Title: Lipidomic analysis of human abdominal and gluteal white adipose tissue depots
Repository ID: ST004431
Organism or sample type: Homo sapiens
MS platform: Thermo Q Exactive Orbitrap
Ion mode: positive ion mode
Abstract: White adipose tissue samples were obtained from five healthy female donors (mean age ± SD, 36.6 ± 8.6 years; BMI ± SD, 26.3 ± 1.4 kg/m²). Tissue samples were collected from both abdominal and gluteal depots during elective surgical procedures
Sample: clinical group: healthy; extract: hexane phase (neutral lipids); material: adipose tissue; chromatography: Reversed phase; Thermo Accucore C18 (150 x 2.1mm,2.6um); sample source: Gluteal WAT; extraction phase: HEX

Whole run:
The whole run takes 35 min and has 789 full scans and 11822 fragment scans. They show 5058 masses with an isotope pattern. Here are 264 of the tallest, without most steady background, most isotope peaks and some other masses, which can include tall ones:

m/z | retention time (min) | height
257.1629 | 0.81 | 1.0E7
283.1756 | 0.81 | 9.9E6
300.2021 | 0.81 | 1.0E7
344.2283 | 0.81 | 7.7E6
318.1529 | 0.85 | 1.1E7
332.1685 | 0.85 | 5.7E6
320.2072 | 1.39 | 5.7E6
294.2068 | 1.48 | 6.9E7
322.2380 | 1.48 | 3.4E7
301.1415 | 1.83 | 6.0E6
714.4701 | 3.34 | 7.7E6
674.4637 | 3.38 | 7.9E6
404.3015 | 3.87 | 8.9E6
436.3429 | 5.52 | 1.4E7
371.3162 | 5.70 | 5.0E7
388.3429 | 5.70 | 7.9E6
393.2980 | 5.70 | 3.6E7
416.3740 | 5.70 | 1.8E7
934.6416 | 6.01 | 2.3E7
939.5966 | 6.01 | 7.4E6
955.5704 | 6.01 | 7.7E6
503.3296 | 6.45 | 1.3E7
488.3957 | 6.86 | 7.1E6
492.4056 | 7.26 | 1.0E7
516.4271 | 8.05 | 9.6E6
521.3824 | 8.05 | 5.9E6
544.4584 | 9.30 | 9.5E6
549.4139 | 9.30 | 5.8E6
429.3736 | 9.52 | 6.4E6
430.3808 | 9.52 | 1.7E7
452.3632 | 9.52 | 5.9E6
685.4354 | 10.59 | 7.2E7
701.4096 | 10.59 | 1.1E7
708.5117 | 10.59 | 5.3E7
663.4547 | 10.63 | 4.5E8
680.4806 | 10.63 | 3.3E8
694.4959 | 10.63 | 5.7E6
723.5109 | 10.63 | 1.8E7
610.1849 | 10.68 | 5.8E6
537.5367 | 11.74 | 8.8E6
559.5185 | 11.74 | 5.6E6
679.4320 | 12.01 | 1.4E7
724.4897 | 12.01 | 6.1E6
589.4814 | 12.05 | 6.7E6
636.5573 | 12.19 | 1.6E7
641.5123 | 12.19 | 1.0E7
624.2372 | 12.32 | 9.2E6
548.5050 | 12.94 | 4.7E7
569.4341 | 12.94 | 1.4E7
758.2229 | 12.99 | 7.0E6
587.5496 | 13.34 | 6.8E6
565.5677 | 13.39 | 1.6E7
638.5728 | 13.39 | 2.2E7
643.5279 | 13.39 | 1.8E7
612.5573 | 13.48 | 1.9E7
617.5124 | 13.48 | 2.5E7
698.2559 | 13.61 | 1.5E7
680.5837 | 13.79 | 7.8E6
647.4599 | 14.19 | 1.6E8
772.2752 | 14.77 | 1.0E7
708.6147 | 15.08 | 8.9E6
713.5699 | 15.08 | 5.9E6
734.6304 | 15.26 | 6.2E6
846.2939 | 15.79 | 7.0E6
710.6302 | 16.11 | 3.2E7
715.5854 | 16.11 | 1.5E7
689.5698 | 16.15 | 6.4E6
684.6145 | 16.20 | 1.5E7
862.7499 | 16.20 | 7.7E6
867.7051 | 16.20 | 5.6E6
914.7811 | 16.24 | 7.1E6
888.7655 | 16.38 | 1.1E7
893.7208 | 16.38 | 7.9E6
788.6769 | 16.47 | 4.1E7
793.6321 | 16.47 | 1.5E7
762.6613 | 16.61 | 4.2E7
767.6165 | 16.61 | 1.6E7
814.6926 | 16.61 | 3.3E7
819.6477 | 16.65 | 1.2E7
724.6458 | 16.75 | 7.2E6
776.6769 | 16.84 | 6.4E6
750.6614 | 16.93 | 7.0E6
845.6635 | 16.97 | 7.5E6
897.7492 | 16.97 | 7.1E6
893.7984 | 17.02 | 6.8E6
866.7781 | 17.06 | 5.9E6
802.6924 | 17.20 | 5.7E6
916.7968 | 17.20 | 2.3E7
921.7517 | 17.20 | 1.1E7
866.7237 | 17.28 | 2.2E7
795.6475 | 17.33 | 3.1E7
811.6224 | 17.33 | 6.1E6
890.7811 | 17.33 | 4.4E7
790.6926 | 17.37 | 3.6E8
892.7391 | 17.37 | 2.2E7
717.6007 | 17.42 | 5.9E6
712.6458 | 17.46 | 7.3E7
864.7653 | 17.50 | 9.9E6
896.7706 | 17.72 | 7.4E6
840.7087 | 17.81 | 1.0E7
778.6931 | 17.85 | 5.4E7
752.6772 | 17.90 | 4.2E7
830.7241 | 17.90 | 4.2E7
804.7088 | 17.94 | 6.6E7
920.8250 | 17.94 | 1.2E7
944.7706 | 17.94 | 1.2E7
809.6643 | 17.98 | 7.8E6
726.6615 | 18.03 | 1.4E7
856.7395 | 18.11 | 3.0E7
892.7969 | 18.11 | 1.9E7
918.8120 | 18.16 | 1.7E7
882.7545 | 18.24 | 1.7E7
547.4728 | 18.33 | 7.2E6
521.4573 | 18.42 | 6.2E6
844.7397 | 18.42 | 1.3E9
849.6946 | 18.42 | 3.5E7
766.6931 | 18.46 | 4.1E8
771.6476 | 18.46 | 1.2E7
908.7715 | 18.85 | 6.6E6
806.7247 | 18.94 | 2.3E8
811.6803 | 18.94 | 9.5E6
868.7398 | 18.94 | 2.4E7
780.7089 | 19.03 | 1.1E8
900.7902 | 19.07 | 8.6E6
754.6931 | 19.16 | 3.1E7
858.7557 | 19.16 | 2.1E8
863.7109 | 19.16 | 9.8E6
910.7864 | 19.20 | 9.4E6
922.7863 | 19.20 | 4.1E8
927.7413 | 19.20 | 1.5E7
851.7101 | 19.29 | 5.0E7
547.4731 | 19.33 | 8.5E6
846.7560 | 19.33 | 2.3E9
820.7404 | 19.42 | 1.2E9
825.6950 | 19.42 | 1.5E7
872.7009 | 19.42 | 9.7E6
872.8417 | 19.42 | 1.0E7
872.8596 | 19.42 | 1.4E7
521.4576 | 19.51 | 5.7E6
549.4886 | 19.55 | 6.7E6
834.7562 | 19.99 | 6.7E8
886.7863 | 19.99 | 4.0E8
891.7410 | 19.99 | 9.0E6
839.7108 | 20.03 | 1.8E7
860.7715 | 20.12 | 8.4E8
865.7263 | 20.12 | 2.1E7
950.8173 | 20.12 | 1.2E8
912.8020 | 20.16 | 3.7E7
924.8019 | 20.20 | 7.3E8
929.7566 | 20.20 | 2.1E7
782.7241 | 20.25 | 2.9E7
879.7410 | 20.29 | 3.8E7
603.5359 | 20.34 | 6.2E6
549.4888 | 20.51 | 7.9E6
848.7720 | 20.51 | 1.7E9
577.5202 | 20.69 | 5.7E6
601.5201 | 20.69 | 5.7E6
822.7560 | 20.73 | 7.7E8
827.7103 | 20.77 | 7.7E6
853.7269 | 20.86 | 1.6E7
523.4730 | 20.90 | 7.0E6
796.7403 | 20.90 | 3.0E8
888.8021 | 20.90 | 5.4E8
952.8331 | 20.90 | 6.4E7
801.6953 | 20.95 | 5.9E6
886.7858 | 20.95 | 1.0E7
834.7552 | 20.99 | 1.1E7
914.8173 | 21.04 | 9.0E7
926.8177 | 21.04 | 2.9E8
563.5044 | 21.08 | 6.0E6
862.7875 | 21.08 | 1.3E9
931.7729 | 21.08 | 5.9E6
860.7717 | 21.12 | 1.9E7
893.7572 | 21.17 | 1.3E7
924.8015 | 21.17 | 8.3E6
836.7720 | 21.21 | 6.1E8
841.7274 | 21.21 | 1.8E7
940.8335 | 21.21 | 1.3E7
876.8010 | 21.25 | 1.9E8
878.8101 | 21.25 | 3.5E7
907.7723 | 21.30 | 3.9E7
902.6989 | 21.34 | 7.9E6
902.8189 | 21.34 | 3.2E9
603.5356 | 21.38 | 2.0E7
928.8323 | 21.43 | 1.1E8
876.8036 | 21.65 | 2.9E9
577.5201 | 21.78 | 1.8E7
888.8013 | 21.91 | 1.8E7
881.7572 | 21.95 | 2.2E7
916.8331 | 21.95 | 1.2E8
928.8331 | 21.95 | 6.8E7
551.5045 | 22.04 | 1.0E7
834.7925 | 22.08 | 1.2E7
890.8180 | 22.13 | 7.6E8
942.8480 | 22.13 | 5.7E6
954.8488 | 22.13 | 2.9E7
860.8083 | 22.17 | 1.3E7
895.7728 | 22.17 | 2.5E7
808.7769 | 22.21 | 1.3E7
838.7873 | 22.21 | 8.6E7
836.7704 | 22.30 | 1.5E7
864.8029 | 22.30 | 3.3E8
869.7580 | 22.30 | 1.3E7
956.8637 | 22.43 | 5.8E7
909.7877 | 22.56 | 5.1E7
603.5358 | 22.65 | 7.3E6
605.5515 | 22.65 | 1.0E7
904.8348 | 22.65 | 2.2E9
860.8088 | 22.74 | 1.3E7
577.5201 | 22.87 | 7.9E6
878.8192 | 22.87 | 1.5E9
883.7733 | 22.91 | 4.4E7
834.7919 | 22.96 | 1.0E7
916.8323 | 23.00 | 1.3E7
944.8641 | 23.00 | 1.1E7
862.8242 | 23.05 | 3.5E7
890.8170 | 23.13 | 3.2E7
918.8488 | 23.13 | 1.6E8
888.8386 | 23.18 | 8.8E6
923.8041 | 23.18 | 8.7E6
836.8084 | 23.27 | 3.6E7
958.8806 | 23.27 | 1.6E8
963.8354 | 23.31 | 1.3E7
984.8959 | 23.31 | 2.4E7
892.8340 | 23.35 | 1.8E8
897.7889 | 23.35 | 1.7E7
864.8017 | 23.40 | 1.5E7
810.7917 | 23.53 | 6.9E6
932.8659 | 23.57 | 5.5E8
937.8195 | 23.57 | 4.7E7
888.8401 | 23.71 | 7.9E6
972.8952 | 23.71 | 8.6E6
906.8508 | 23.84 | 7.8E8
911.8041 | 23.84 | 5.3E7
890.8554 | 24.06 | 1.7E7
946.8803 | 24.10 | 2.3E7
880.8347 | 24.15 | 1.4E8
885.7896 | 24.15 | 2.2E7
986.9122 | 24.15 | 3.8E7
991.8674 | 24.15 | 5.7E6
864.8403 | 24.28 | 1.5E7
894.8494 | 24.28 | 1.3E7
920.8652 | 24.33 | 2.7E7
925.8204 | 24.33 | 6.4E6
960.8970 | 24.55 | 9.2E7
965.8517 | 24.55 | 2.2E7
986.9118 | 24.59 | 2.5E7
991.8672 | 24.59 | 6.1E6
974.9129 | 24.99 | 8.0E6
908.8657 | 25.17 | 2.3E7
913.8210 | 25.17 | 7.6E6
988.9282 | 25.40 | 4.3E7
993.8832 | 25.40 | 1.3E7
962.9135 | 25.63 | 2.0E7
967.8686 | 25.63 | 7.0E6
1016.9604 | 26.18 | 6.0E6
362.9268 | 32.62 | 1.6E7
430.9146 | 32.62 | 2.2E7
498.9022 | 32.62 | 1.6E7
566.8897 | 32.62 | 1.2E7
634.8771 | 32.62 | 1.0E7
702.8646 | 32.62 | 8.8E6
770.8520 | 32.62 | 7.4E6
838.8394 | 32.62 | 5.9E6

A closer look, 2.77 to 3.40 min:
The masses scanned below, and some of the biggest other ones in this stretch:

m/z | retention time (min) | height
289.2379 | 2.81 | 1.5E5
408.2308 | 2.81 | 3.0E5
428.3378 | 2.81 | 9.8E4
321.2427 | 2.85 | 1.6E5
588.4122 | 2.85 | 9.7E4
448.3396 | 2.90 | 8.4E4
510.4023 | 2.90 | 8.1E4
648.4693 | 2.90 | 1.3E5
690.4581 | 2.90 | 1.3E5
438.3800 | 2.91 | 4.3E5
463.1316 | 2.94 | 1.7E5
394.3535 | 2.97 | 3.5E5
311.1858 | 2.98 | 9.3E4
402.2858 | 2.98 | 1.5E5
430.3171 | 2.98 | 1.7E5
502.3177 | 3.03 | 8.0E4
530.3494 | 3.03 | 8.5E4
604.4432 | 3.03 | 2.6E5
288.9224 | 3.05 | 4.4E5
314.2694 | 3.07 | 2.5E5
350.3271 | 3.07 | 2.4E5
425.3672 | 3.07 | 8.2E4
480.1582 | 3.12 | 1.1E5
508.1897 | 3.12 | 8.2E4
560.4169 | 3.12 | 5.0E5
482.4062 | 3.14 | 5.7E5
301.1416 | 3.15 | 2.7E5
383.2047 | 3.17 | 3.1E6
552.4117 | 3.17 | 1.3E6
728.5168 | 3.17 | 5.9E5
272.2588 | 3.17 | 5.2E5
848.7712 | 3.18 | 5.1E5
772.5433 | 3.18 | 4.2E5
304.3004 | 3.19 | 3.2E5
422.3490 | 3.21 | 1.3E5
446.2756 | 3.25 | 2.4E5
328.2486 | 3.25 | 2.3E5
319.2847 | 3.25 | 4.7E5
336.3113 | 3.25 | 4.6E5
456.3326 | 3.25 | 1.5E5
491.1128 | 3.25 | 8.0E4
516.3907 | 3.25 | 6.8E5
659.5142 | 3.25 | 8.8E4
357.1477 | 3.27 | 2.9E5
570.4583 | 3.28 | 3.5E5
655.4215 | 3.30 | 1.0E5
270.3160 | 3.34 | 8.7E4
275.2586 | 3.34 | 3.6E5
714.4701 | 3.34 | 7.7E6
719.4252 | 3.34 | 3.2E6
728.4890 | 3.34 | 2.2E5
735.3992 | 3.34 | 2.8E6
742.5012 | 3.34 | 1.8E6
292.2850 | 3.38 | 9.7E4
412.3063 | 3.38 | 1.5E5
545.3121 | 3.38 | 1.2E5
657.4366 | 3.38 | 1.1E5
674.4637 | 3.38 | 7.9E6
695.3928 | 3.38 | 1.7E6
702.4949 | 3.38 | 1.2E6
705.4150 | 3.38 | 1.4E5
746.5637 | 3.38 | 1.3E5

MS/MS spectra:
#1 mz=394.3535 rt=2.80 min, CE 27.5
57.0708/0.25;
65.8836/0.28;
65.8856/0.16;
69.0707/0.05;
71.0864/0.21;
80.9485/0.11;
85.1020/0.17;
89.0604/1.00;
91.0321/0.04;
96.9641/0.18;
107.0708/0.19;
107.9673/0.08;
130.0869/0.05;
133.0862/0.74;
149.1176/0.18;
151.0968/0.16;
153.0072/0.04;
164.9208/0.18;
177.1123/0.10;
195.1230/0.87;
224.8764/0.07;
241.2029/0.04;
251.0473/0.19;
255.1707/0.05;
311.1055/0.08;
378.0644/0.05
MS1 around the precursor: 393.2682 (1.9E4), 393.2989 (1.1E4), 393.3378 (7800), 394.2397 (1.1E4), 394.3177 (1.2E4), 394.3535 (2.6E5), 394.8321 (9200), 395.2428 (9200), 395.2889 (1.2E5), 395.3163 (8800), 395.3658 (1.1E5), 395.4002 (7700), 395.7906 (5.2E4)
Ion C21H48NO5+, likely [M+NH4]+ of C21H44O5; structure open. Class: Organooxygen compounds.
Possible structures for C21H44O5 [M+NH4]+ (probability):
- 8% 2-[2-[2-(2-tridecoxyethoxy)ethoxy]ethoxy]ethanol, CCCCCCCCCCCCCOCCOCCOCCOCCO
- 6% 2-[2-[2-(2-tridecan-7-yloxyethoxy)ethoxy]ethoxy]ethanol, CCCCCCC(CCCCCC)OCCOCCOCCOCCO
- 4% CCCCCCCCCCCC(C)OCCOCCOCCOCCO (in silico)
- 82% not listed
Assigned peaks:
- 195.1230 = C8H19O5+
- 151.0968 = C6H15O4+
- 107.0708 = C4H11O3+
- 85.1020 = C6H13+
- 71.0864 = C5H11+
- 69.0707 = C5H9+
- 57.0708 = C4H9+

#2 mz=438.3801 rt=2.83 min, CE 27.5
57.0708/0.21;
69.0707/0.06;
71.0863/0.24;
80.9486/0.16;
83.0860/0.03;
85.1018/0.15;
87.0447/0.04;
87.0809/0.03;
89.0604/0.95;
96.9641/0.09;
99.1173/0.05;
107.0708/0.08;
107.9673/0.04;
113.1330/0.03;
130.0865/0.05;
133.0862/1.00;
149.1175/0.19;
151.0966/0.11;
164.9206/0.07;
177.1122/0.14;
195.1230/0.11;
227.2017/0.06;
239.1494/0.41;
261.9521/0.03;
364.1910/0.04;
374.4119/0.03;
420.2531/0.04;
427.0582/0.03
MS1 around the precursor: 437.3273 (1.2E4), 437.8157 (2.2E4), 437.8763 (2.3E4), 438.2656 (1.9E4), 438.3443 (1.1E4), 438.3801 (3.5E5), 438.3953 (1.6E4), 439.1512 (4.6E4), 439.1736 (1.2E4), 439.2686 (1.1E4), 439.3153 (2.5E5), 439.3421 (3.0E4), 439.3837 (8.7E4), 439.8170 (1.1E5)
Ion C23H52NO6+, likely [M+NH4]+ of C23H48O6; structure open.
Assigned peaks:
- 239.1494 = C10H23O6+
- 227.2017 = C14H27O2+
- 195.1230 = C8H19O5+
- 151.0966 = C6H15O4+
- 107.0708 = C4H11O3+
- 99.1173 = C7H15+
- 85.1018 = C6H13+
- 71.0863 = C5H11+
- 69.0707 = C5H9+
- 57.0708 = C4H9+

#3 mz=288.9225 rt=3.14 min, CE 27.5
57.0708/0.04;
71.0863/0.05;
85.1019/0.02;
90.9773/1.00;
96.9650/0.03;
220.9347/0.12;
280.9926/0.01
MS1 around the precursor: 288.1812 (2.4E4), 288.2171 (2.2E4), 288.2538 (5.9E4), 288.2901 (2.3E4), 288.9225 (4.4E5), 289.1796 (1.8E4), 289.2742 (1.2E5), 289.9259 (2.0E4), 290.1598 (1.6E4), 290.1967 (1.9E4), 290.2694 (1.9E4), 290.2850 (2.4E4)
Reads as inorganic or metal-containing ion.

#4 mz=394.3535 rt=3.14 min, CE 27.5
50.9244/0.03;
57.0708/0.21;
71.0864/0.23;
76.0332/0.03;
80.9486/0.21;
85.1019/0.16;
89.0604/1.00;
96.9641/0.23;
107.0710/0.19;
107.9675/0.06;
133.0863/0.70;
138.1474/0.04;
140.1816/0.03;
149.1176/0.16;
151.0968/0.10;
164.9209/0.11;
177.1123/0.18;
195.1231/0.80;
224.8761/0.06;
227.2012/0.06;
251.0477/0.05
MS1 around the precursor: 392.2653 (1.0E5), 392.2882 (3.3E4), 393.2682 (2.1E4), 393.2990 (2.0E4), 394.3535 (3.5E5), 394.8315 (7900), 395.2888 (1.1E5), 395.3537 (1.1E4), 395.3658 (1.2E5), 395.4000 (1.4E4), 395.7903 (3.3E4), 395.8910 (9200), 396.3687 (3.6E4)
Ion C21H48NO5+, likely [M+NH4]+ of C21H44O5; structure open. Class: Organooxygen compounds.
Possible structures for C21H44O5 [M+NH4]+ (probability):
- 9% 2-[2-[2-(2-tridecoxyethoxy)ethoxy]ethoxy]ethanol, CCCCCCCCCCCCCOCCOCCOCCOCCO
- 6% 2-[2-[2-(2-tridecan-7-yloxyethoxy)ethoxy]ethoxy]ethanol, CCCCCCC(CCCCCC)OCCOCCOCCOCCO
- 4% CCCCCCCCCCCC(C)OCCOCCOCCOCCO (in silico)
- 81% not listed
Assigned peaks:
- 195.1231 = C8H19O5+
- 151.0968 = C6H15O4+
- 107.0710 = C4H11O3+
- 85.1019 = C6H13+
- 71.0864 = C5H11+
- 57.0708 = C4H9+

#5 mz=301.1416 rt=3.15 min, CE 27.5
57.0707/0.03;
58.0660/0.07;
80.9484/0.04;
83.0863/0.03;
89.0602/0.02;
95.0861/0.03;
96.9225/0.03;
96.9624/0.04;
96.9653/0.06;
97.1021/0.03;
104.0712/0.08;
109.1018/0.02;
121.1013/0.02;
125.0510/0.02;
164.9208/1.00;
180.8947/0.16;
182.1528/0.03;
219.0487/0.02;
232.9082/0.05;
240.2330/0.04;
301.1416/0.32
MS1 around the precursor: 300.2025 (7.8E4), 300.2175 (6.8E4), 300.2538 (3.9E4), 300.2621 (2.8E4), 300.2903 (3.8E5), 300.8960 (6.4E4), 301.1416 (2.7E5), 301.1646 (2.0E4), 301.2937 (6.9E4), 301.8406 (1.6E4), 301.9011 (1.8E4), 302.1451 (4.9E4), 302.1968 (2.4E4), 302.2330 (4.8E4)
Ion formula C16H22NaO4+; adduct and structure open. Another ion of the same compound would help confirm this. Some main peaks are unassigned, so the spectrum may be mixed.

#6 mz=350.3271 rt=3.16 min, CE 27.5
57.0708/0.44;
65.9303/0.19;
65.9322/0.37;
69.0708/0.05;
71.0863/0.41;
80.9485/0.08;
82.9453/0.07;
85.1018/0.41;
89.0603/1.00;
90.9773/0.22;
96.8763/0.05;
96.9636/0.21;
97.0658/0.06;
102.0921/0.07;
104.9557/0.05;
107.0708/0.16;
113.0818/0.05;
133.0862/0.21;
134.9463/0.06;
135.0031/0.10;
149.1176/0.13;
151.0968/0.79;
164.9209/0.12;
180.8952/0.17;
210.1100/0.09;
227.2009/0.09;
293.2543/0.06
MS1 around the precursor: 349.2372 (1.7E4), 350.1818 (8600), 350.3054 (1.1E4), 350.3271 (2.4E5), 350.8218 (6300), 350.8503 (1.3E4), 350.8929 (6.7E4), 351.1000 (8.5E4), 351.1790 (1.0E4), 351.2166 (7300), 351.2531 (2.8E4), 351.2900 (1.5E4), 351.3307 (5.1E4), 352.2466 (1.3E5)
Ion C19H44NO4+, likely [M+NH4]+ of C19H40O4; structure open. Class: Organooxygen compounds.
Possible structures for C19H40O4 [M+NH4]+ (probability):
- 49% 2-[2-(2-tridecoxyethoxy)ethoxy]ethanol, CCCCCCCCCCCCCOCCOCCOCCO
- 5% 2-[2-(2-tridecan-2-yloxyethoxy)ethoxy]ethanol, CCCCCCCCCCCC(C)OCCOCCOCCO
- 46% not listed
Assigned peaks:
- 151.0968 = C6H15O4+
- 107.0708 = C4H11O3+
- 97.0658 = C6H9O+
- 85.1018 = C6H13+
- 71.0863 = C5H11+
- 69.0708 = C5H9+
- 57.0708 = C4H9+

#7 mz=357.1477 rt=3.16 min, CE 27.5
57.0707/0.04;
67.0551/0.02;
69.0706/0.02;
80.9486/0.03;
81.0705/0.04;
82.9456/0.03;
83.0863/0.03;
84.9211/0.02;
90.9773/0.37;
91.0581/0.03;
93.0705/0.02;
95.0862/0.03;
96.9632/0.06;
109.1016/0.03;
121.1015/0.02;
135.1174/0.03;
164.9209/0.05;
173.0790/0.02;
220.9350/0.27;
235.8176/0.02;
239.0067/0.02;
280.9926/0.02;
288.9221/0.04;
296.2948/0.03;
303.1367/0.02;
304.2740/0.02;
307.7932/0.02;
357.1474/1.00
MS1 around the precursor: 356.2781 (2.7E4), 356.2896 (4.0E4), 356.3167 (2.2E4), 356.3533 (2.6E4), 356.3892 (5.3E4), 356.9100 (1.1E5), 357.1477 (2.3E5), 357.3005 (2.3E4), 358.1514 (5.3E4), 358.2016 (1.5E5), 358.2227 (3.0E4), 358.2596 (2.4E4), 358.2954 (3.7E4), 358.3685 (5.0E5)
Low-mass fragments fit 109.1016 C8H13+, 95.0862 C7H11+, 83.0863 C6H11+, 81.0705 C6H9+, 69.0706 C5H9+, 67.0551 C5H7+. Formula: undetermined. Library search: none.

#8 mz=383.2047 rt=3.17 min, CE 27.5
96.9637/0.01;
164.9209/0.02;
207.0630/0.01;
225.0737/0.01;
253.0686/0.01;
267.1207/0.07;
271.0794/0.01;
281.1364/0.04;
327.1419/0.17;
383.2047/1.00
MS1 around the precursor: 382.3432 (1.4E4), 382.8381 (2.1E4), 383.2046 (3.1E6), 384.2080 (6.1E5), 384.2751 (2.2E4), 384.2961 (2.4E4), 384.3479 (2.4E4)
[M+Na]+ of C18H32O7, probably Tributyl citrate, CCCCOC(=O)CC(O)(CC(=O)OCCCC)C(=O)OCCCC. Class: Carboxylic acids and derivatives.
Possible structures for C18H32O7 [M+Na]+ (probability):
- 89% Tributyl citrate, CCCCOC(=O)CC(O)(CC(=O)OCCCC)C(=O)OCCCC
- 6% tris(2-methylpropyl) 2-hydroxypropane-1,2,3-tricarboxylate, CC(C)COC(=O)CC(O)(CC(=O)OCC(C)C)C(=O)OCC(C)C
- 5% not listed
Assigned peaks:
- 383.2047 = precursor
- 327.1419 = C14H24NaO7+
- 281.1364 = C13H22NaO5+
- 267.1207 = C12H20NaO5+
- 253.0686 = C10H14NaO6+
- 225.0737 = C9H14NaO5+
- 207.0630 = C9H12NaO4+

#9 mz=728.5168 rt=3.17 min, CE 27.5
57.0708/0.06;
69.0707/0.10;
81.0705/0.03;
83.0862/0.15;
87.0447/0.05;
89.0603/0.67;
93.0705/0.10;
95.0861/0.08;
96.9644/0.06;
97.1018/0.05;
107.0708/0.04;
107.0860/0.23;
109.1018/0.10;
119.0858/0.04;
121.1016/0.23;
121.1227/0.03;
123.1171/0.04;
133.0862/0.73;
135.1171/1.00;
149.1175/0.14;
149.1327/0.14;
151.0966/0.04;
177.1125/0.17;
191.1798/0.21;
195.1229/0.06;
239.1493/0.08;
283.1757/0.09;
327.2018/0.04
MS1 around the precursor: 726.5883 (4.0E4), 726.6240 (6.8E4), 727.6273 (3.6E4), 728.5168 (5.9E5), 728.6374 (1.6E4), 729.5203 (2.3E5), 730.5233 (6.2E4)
Tentative composition C36H74NO13+. The call may need more than this one scan.
Possible structures for C36H70O13 [M+NH4]+ (probability):
- 12% CCCCCCCCCC(=O)OCCOCCOCCOCCOCCOCCOCCOCCOCCOCCOC(=O)CCCCC
- 8% CCCCC(CC)C(=O)OCCOCCOCCOCCOCCOCCOCCOCCOCCOCCOC(=O)C(CC)CCCC
- 4% CCCCCCCC(=O)OCCOCCOCCOCCOCCOCCOCCOCCOCCOCCOC(=O)C(CC)CCCC
- 76% not listed
Assigned peaks:
- 327.2018 = C14H31O8+
- 283.1757 = C12H27O7+
- 239.1493 = C10H23O6+
- 195.1229 = C8H19O5+
- 191.1798 = C14H23+
- 177.1125 = C8H17O4+
- 133.0862 = C6H13O3+
- 109.1018 = C8H13+
- 107.0860 = C8H11+
- 107.0708 = C4H11O3+
- 97.1018 = C7H13+
- 95.0861 = C7H11+
- 93.0705 = C7H9+
- 89.0603 = C4H9O2+
- 87.0447 = C4H7O2+
- 83.0862 = C6H11+
- 69.0707 = C5H9+
- 57.0708 = C4H9+

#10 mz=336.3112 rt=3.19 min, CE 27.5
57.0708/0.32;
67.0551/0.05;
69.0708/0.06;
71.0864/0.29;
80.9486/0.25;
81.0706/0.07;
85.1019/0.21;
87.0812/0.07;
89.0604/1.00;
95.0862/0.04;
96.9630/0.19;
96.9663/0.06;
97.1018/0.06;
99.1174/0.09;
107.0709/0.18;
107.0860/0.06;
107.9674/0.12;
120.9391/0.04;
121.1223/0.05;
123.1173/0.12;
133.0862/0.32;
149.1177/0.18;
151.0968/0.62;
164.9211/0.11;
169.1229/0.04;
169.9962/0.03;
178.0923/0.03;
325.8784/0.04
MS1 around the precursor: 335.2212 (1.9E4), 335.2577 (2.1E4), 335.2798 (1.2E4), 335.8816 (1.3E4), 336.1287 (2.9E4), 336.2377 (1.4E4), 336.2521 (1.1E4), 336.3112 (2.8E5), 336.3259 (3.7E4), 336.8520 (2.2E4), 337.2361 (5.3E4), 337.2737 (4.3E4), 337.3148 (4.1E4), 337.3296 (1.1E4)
Triethylene Glycol Monododecyl Ether, CCCCCCCCCCCCOCCOCCOCCO or a close isomer (C18H38O4, [M+NH4]+). Class: Organooxygen compounds.
Possible structures for C18H38O4 [M+NH4]+ (probability):
- 35% Triethylene Glycol Monododecyl Ether, CCCCCCCCCCCCOCCOCCOCCO
- 65% not listed
Assigned peaks:
- 151.0968 = C6H15O4+
- 107.0860 = C8H11+
- 107.0709 = C4H11O3+
- 99.1174 = C7H15+
- 97.1018 = C7H13+
- 95.0862 = C7H11+
- 87.0812 = C5H11O+
- 85.1019 = C6H13+
- 81.0706 = C6H9+
- 71.0864 = C5H11+
- 69.0708 = C5H9+
- 67.0551 = C5H7+
- 57.0708 = C4H9+

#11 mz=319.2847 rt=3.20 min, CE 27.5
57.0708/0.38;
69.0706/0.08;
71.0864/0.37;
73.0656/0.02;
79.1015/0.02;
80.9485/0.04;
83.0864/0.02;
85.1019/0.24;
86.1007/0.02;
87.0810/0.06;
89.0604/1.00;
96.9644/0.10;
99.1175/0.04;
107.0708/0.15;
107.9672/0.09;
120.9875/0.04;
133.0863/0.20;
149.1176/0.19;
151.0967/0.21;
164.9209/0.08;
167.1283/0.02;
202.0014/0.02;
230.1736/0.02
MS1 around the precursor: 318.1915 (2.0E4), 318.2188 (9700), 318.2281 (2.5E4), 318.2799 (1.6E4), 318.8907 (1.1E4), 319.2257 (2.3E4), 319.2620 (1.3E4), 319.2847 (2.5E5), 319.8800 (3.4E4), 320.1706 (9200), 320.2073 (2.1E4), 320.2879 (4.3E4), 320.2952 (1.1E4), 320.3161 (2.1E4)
Appears at about the same time as scan 10, and the two masses fit one molecule, C18H38O4, as [M+NH4]+ there and [M+H]+ here. C18H38O4, seen as [M+H]+. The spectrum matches Triethylene Glycol Monododecyl Ether, CCCCCCCCCCCCOCCOCCOCCO (MSI level 2). Chain isomers are possible.
Assigned peaks:
- 151.0967 = C6H15O4+
- 107.0708 = C4H11O3+
- 99.1175 = C7H15+
- 85.1019 = C6H13+
- 73.0656 = C4H9O+
- 71.0864 = C5H11+
- 57.0708 = C4H9+

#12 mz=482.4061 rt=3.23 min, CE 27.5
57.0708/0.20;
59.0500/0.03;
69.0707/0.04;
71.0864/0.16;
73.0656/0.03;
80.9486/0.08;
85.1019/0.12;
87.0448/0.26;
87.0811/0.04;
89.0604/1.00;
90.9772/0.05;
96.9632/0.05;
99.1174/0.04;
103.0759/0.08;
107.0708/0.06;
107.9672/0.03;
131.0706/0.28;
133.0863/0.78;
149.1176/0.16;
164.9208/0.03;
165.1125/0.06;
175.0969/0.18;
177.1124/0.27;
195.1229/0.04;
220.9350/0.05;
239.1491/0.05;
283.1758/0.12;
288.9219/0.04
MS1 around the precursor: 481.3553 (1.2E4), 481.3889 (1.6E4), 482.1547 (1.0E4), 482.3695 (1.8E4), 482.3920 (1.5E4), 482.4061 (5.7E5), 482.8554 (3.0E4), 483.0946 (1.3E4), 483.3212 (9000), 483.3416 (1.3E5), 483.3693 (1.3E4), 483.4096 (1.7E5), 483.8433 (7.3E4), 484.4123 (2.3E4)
Ion C25H56NO7+, likely [M+NH4]+ of C25H52O7; structure open.
Possible structures for C25H52O7 [M+NH4]+ (probability):
- 14% CCCCCCCCCCCCCOCCOCCOCCOCCOCCOCCO
- 8% CCCCCCCCCCCC(C)OCCOCCOCCOCCOCCOCCO (in silico)
- 78% not listed
Assigned peaks:
- 283.1758 = C12H27O7+
- 239.1491 = C10H23O6+
- 195.1229 = C8H19O5+
- 175.0969 = C8H15O4+
- 165.1125 = C7H17O4+
- 131.0706 = C6H11O3+
- 107.0708 = C4H11O3+
- 103.0759 = C5H11O2+
- 99.1174 = C7H15+
- 87.0448 = C4H7O2+
- 85.1019 = C6H13+
- 71.0864 = C5H11+
- 69.0707 = C5H9+
- 57.0708 = C4H9+

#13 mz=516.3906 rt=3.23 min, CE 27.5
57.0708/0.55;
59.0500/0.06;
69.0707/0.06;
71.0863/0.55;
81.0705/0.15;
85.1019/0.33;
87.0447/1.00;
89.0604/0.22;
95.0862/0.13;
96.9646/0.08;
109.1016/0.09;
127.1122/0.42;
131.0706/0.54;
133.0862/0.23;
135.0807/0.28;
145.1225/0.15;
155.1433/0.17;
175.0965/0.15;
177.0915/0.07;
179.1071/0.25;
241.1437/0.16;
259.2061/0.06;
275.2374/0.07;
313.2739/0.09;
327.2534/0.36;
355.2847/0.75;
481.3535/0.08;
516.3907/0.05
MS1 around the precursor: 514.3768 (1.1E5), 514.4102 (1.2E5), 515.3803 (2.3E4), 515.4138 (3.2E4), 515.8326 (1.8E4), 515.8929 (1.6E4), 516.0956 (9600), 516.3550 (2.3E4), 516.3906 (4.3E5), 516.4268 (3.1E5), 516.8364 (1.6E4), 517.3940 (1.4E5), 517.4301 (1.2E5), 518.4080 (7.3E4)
Tentative composition C28H54NO7+. The call may need more than this one scan.
Possible structures for C28H50O7 [M+NH4]+ (probability):
- 12% CCOCCOCCOCCOCCOCCOCCOc1ccc(C(C)(C)CC(C)(C)C)cc1 (in silico)
- 88% not listed
Assigned peaks:
- 516.3907 = precursor
- 481.3535 = C28H49O6+
- 327.2534 = C19H35O4+
- 275.2374 = C19H31O+
- 259.2061 = C18H27O+
- 241.1437 = C13H21O4+
- 179.1071 = C11H15O2+
- 177.0915 = C11H13O2+
- 175.0965 = C8H15O4+
- 155.1433 = C10H19O+
- 145.1225 = C8H17O2+
- 135.0807 = C9H11O+
- 131.0706 = C6H11O3+
- 127.1122 = C8H15O+
- 109.1016 = C8H13+
- 95.0862 = C7H11+
- 87.0447 = C4H7O2+
- 85.1019 = C6H13+
- 81.0705 = C6H9+
- 71.0863 = C5H11+
- 69.0707 = C5H9+
- 59.0500 = C3H7O+
- 57.0708 = C4H9+

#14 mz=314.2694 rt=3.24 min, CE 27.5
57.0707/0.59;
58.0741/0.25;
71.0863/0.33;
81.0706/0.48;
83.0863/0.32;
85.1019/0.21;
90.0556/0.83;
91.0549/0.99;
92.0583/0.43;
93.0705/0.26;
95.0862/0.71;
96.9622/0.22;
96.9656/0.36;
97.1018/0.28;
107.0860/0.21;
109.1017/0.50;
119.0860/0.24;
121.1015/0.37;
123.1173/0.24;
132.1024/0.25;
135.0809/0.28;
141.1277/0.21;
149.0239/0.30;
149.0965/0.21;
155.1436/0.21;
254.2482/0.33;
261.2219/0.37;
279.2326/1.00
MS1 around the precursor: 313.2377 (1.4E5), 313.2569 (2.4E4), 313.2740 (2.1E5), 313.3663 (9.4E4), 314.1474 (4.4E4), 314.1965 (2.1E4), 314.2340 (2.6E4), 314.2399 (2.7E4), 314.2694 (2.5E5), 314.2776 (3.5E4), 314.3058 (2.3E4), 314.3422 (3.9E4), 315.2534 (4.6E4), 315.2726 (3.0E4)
Ion formula C18H36NO3+; adduct and structure open.
Assigned peaks:
- 279.2326 = C18H31O2+
- 261.2219 = C18H29O+
- 254.2482 = C16H32NO+
- 155.1436 = C10H19O+
- 149.0965 = C10H13O+
- 141.1277 = C9H17O+
- 135.0809 = C9H11O+
- 132.1024 = C6H14NO2+
- 119.0860 = C9H11+
- 109.1017 = C8H13+
- 107.0860 = C8H11+
- 97.1018 = C7H13+
- 95.0862 = C7H11+
- 93.0705 = C7H9+
- 91.0549 = C7H7+
- 90.0556 = C3H8NO2+
- 85.1019 = C6H13+
- 83.0863 = C6H11+
- 81.0706 = C6H9+
- 71.0863 = C5H11+
- 57.0707 = C4H9+

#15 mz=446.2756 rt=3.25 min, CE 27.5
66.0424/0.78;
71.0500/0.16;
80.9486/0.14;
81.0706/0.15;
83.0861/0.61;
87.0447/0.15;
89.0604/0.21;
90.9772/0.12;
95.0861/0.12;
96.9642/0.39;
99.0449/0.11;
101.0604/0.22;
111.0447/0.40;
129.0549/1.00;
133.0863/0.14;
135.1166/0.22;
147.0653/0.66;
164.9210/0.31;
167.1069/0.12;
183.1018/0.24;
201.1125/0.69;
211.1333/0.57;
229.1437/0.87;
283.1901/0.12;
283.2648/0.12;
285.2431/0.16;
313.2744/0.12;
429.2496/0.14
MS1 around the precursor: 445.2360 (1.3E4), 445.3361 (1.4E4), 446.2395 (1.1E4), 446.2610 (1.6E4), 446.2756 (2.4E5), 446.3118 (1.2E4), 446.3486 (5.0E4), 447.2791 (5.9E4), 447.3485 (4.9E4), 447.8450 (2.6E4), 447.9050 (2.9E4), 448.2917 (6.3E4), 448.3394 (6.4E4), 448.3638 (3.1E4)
Ion C22H40NO8+, likely [M+NH4]+ of C22H36O8; structure open.
Possible structures for C22H36O8 [M+NH4]+ (probability):
- 10% O=C1CCCCC(=O)OCCCCOC(=O)CCCCC(=O)OCCCCCCO1 (in silico)
- 6% CC1(C)COC(=O)CCCCC(=O)OCC(C)(C)COC(=O)CCCCC(=O)OC1
- 84% not listed
Assigned peaks:
- 429.2496 = C22H37O8+
- 313.2744 = C19H37O3+
- 285.2431 = C17H33O3+
- 283.2648 = C18H35O2+
- 229.1437 = C12H21O4+
- 211.1333 = C12H19O3+
- 201.1125 = C10H17O4+
- 183.1018 = C10H15O3+
- 167.1069 = C10H15O2+
- 147.0653 = C6H11O4+
- 133.0863 = C6H13O3+
- 129.0549 = C6H9O3+
- 111.0447 = C6H7O2+
- 101.0604 = C5H9O2+
- 99.0449 = C5H7O2+
- 95.0861 = C7H11+
- 89.0604 = C4H9O2+
- 87.0447 = C4H7O2+
- 83.0861 = C6H11+
- 81.0706 = C6H9+
- 71.0500 = C4H7O+

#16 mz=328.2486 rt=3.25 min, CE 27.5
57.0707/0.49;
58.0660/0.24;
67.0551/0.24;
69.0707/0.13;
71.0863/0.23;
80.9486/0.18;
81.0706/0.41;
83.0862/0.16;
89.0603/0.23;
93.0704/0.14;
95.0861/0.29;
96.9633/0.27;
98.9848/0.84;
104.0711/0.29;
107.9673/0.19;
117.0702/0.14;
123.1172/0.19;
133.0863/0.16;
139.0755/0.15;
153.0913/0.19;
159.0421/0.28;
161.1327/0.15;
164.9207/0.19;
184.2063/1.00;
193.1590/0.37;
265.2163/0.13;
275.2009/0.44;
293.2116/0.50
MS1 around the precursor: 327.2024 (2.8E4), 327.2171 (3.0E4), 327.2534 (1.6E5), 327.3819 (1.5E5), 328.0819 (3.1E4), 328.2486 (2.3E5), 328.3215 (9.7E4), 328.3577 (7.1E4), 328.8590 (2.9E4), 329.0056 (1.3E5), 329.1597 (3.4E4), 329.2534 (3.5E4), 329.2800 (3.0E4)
Ion formula C18H34NO4+; adduct and structure open. Another ion of the same compound would help confirm this.
Assigned peaks:
- 293.2116 = C18H29O3+
- 193.1590 = C13H21O+
- 184.2063 = C12H26N+
- 161.1327 = C12H17+
- 153.0913 = C9H13O2+
- 139.0755 = C8H11O2+
- 117.0702 = C9H9+
- 104.0711 = C4H10NO2+
- 95.0861 = C7H11+
- 93.0704 = C7H9+
- 83.0862 = C6H11+
- 81.0706 = C6H9+
- 71.0863 = C5H11+
- 69.0707 = C5H9+
- 67.0551 = C5H7+
- 58.0660 = C3H8N+
- 57.0707 = C4H9+

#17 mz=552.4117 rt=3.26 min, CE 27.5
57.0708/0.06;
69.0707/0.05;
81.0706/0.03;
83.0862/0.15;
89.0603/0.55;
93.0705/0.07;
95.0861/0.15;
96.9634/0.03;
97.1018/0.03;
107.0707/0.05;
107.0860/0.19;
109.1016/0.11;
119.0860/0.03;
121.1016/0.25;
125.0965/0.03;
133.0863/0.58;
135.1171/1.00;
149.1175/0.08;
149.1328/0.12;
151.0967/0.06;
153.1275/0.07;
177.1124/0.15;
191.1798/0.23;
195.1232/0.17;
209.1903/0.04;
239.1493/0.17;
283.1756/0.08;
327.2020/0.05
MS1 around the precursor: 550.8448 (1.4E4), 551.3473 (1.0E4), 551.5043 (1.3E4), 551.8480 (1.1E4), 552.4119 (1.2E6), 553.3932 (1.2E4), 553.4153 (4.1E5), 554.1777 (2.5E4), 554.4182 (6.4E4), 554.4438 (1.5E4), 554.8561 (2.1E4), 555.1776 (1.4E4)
Tentative composition C28H58NO9+.
Assigned peaks:
- 327.2020 = C14H31O8+
- 283.1756 = C12H27O7+
- 239.1493 = C10H23O6+
- 209.1903 = C14H25O+
- 195.1232 = C8H19O5+
- 191.1798 = C14H23+
- 177.1124 = C8H17O4+
- 153.1275 = C10H17O+
- 151.0967 = C6H15O4+
- 133.0863 = C6H13O3+
- 109.1016 = C8H13+
- 107.0860 = C8H11+
- 107.0707 = C4H11O3+
- 95.0861 = C7H11+
- 93.0705 = C7H9+
- 89.0603 = C4H9O2+
- 83.0862 = C6H11+
- 69.0707 = C5H9+
- 57.0708 = C4H9+

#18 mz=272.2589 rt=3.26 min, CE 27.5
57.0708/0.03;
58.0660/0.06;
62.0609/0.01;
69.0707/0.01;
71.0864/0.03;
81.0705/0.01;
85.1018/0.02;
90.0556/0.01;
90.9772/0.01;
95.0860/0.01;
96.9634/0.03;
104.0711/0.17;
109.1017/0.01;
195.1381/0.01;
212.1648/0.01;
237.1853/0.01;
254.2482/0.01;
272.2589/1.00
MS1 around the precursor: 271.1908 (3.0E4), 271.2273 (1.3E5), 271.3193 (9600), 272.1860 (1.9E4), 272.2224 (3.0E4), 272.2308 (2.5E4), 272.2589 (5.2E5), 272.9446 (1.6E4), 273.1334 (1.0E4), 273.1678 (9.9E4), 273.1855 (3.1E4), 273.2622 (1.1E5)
Tentatively 2-(Dodecyldimethylammonio)acetate, CCCCCCCCCCCC[N+](C)(C)CC(=O)[O-] or a related isomer (C16H33NO2, [M+H]+). Class: Carboxylic acids and derivatives.
Assigned peaks:
- 272.2589 = precursor
- 109.1017 = C8H13+
- 104.0711 = C4H10NO2+
- 95.0860 = C7H11+
- 90.0556 = C3H8NO2+
- 85.1018 = C6H13+
- 81.0705 = C6H9+
- 71.0864 = C5H11+
- 62.0609 = C2H8NO+
- 58.0660 = C3H8N+
- 57.0708 = C4H9+

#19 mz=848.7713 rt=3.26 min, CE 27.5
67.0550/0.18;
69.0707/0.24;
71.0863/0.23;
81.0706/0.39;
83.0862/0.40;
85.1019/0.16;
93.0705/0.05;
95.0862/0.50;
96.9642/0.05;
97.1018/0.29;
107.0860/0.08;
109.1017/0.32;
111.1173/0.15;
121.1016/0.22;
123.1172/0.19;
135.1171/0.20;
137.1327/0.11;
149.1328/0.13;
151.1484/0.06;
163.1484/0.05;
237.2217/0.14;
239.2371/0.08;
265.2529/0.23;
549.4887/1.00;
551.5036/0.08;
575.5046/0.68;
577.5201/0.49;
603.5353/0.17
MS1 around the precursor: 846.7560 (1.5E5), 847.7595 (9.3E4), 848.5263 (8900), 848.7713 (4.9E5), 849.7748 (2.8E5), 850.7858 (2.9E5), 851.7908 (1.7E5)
[M+NH4]+ of TG 50:2, C53H98O6 (rule-based lipid annotation).
Assigned peaks:
- 577.5201 = C37H69O4+
- 575.5046 = C37H67O4+
- 549.4887 = C35H65O4+
- 265.2529 = C18H33O+
- 239.2371 = C16H31O+
- 237.2217 = C16H29O+
- 163.1484 = C12H19+
- 151.1484 = C11H19+
- 111.1173 = C8H15+
- 109.1017 = C8H13+
- 107.0860 = C8H11+
- 97.1018 = C7H13+
- 95.0862 = C7H11+
- 93.0705 = C7H9+
- 85.1019 = C6H13+
- 83.0862 = C6H11+
- 81.0706 = C6H9+
- 71.0863 = C5H11+
- 69.0707 = C5H9+
- 67.0550 = C5H7+

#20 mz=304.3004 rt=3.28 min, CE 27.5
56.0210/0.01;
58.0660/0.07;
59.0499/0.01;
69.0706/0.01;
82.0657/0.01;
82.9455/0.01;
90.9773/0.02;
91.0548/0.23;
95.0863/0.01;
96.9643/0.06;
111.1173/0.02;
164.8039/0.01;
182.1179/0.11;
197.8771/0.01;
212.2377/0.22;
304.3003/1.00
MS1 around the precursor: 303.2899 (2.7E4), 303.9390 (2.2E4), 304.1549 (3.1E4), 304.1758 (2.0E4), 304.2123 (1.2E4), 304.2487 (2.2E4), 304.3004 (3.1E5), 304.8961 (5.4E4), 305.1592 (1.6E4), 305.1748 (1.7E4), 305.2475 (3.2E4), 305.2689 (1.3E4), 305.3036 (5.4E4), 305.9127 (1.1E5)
Benzododecinium, CCCCCCCCCCCC[N+](C)(C)Cc1ccccc1 or a close isomer (C21H38N, [M]+). Class: Benzene and substituted derivatives.
Assigned peaks:
- 304.3003 = precursor
- 212.2377 = C14H30N+
- 111.1173 = C8H15+
- 95.0863 = C7H11+
- 91.0548 = C7H7+
- 69.0706 = C5H9+
- 58.0660 = C3H8N+

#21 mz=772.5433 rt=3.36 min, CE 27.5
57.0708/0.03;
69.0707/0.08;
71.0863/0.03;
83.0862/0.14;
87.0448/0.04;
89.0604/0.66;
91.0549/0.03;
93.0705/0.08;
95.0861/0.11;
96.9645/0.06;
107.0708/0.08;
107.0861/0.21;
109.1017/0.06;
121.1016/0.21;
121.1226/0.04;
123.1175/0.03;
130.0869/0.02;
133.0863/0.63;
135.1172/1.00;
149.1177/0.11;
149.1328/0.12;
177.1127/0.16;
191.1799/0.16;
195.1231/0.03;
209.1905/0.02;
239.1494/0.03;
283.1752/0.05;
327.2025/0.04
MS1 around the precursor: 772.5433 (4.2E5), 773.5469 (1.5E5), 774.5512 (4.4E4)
Tentative composition C38H78NO14+. The call may need more than this one scan.
Assigned peaks:
- 191.1799 = C14H23+
- 177.1127 = C8H17O4+
- 133.0863 = C6H13O3+
- 109.1017 = C8H13+
- 107.0861 = C8H11+
- 107.0708 = C4H11O3+
- 95.0861 = C7H11+
- 93.0705 = C7H9+
- 89.0604 = C4H9O2+
- 83.0862 = C6H11+
- 69.0707 = C5H9+

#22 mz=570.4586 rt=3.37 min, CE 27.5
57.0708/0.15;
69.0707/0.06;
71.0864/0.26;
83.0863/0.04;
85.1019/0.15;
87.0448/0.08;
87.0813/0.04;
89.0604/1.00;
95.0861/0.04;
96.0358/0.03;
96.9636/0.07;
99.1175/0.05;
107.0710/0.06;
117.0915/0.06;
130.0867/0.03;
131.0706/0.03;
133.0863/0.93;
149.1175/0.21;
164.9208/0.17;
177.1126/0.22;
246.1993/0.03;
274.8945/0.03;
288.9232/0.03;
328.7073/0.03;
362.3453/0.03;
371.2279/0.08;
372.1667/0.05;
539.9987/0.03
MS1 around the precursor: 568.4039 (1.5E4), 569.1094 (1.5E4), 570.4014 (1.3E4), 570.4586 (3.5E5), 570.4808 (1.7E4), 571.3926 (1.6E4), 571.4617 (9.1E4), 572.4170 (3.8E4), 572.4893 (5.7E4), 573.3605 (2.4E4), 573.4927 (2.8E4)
Ion C29H64NO9+, likely [M+NH4]+ of C29H60O9; structure open. Class: Organooxygen compounds.
Possible structures for C29H60O9 [M+NH4]+ (probability):
- 13% CCCCCCCCCCCCCOCCOCCOCCOCCOCCOCCOCCOCCO
- 10% CCCCCCCCCCCC(C)OCCOCCOCCOCCOCCOCCOCCOCCO
- 5% CCCCCCCCCCOCCOCCOCCOCCOCCOCCOCCOCCOC(C)C
- 3% CC(C)CCCCCCCCCCOCCOCCOCCOCCOCCOCCOCCOCCO
- 69% not listed
Assigned peaks:
- 177.1126 = C8H17O4+
- 133.0863 = C6H13O3+
- 117.0915 = C6H13O2+
- 107.0710 = C4H11O3+
- 99.1175 = C7H15+
- 89.0604 = C4H9O2+
- 87.0813 = C5H11O+
- 87.0448 = C4H7O2+
- 85.1019 = C6H13+
- 71.0864 = C5H11+
- 69.0707 = C5H9+
- 57.0708 = C4H9+

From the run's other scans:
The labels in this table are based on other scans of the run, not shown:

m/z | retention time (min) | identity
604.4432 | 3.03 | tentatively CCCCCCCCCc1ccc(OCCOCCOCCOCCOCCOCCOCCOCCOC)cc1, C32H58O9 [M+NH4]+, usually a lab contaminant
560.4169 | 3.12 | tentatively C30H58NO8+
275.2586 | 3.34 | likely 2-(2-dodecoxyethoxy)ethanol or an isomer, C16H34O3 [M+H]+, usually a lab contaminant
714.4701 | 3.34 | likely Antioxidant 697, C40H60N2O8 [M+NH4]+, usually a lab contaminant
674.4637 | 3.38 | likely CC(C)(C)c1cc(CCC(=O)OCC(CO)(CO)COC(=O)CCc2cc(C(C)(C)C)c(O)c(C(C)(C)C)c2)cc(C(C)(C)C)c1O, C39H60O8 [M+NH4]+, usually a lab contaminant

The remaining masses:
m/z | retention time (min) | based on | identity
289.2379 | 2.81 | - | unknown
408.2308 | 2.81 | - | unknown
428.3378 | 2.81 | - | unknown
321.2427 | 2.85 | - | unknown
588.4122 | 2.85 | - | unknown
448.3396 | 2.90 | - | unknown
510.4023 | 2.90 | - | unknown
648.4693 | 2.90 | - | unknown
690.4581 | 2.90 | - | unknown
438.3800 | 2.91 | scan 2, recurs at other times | probably C23H48O6 [M+NH4]+ (perhaps background, or a peak's tail)
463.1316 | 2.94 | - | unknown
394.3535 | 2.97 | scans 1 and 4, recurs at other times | probably C21H44O5 [M+NH4]+ (perhaps background, or a peak's tail)
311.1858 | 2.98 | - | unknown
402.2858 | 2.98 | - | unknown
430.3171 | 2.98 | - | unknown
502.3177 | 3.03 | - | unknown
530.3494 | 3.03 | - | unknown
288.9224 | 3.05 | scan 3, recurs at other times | probably an inorganic or metal-containing ion (perhaps background, or a peak's tail)
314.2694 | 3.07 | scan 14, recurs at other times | C18H36NO3+ (perhaps background, or a peak's tail)
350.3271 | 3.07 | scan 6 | probably C19H40O4 [M+NH4]+
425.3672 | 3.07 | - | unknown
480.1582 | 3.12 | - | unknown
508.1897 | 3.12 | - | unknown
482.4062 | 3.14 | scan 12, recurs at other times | probably C25H52O7 [M+NH4]+ (perhaps background, or a peak's tail)
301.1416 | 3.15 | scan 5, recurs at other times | probably C16H22NaO4+ (the spectrum may be mixed) (perhaps background, or a peak's tail)
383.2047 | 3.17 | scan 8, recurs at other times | likely Tributyl citrate, C18H32O7 [M+Na]+, usually a lab contaminant (perhaps background, or a peak's tail)
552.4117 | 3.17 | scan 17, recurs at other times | tentatively C28H58NO9+ (perhaps background, or a peak's tail)
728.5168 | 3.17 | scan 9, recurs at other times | tentatively C36H74NO13+ (perhaps background, or a peak's tail)
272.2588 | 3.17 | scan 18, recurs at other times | tentatively 2-(Dodecyldimethylammonio)acetate or an isomer, C16H33NO2 [M+H]+, usually a lab contaminant (perhaps background, or a peak's tail)
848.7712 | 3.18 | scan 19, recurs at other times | TG 50:2, C53H98O6 [M+NH4]+ (perhaps background, or a peak's tail)
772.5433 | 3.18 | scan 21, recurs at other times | tentatively C38H78NO14+ (perhaps background, or a peak's tail)
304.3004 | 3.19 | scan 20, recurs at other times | Benzododecinium or an isomer, C21H38N [M]+, usually a lab contaminant (perhaps background, or a peak's tail)
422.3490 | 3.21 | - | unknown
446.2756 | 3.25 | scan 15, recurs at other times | probably C22H36O8 [M+NH4]+ (perhaps background, or a peak's tail)
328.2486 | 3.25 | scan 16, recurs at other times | probably C18H34NO4+ (perhaps background, or a peak's tail)
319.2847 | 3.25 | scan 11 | putatively Triethylene Glycol Monododecyl Ether or an isomer, C18H38O4 [M+H]+, usually a lab contaminant
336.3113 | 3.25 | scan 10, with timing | probably [M+NH4]+ of the molecule that gives 319.2847 (putatively Triethylene Glycol Monododecyl Ether or an isomer), usually a lab contaminant
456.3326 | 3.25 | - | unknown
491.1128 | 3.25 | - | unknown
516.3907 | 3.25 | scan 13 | tentatively C28H54NO7+
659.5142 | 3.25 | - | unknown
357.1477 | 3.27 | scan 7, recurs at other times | unknown (perhaps background, or a peak's tail)
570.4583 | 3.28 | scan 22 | probably C29H60O9 [M+NH4]+
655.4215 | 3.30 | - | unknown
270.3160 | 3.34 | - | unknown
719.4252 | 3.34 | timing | probably [M+Na]+ of the molecule that gives 714.4701 (likely Antioxidant 697), usually a lab contaminant
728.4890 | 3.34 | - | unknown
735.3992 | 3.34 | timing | probably [M+K]+ of the molecule that gives 714.4701 (likely Antioxidant 697), usually a lab contaminant
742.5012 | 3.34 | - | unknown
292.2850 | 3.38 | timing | probably [M+NH4]+ of the molecule that gives 275.2586 (likely 2-(2-dodecoxyethoxy)ethanol or an isomer), usually a lab contaminant
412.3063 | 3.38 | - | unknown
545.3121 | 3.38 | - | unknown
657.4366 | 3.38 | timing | probably [M+H]+ of the molecule that gives 674.4637 (C39H60O8), usually a lab contaminant
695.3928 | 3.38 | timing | probably [M+K]+ of the molecule that gives 674.4637 (C39H60O8), usually a lab contaminant
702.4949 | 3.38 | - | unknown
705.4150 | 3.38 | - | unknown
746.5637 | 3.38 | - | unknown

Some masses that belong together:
- At 3.25 min, 2 masses probably come from one molecule, putatively Triethylene Glycol Monododecyl Ether or an isomer (C18H38O4), usually a lab contaminant: 319.2847 [M+H]+ and 336.3113 [M+NH4]+.
- At 3.34 min, 3 masses probably come from one molecule, likely Antioxidant 697 (C40H60N2O8), usually a lab contaminant: 714.4701 [M+NH4]+, 719.4252 [M+Na]+ and 735.3992 [M+K]+.
- At 3.34 min, 2 masses probably come from one molecule, likely 2-(2-dodecoxyethoxy)ethanol or an isomer (C16H34O3), usually a lab contaminant: 275.2586 [M+H]+ and 292.2850 [M+NH4]+.
- At 3.38 min, 3 masses probably come from one molecule, likely CC(C)(C)c1cc(CCC(=O)OCC(CO)(CO)COC(=O)CCc2cc(C(C)(C)C)c(O)c(C(C)(C)C)c2)cc(C(C)(C)C)c1O (C39H60O8), usually a lab contaminant: 674.4637 [M+NH4]+, 657.4366 [M+H]+ and 695.3928 [M+K]+.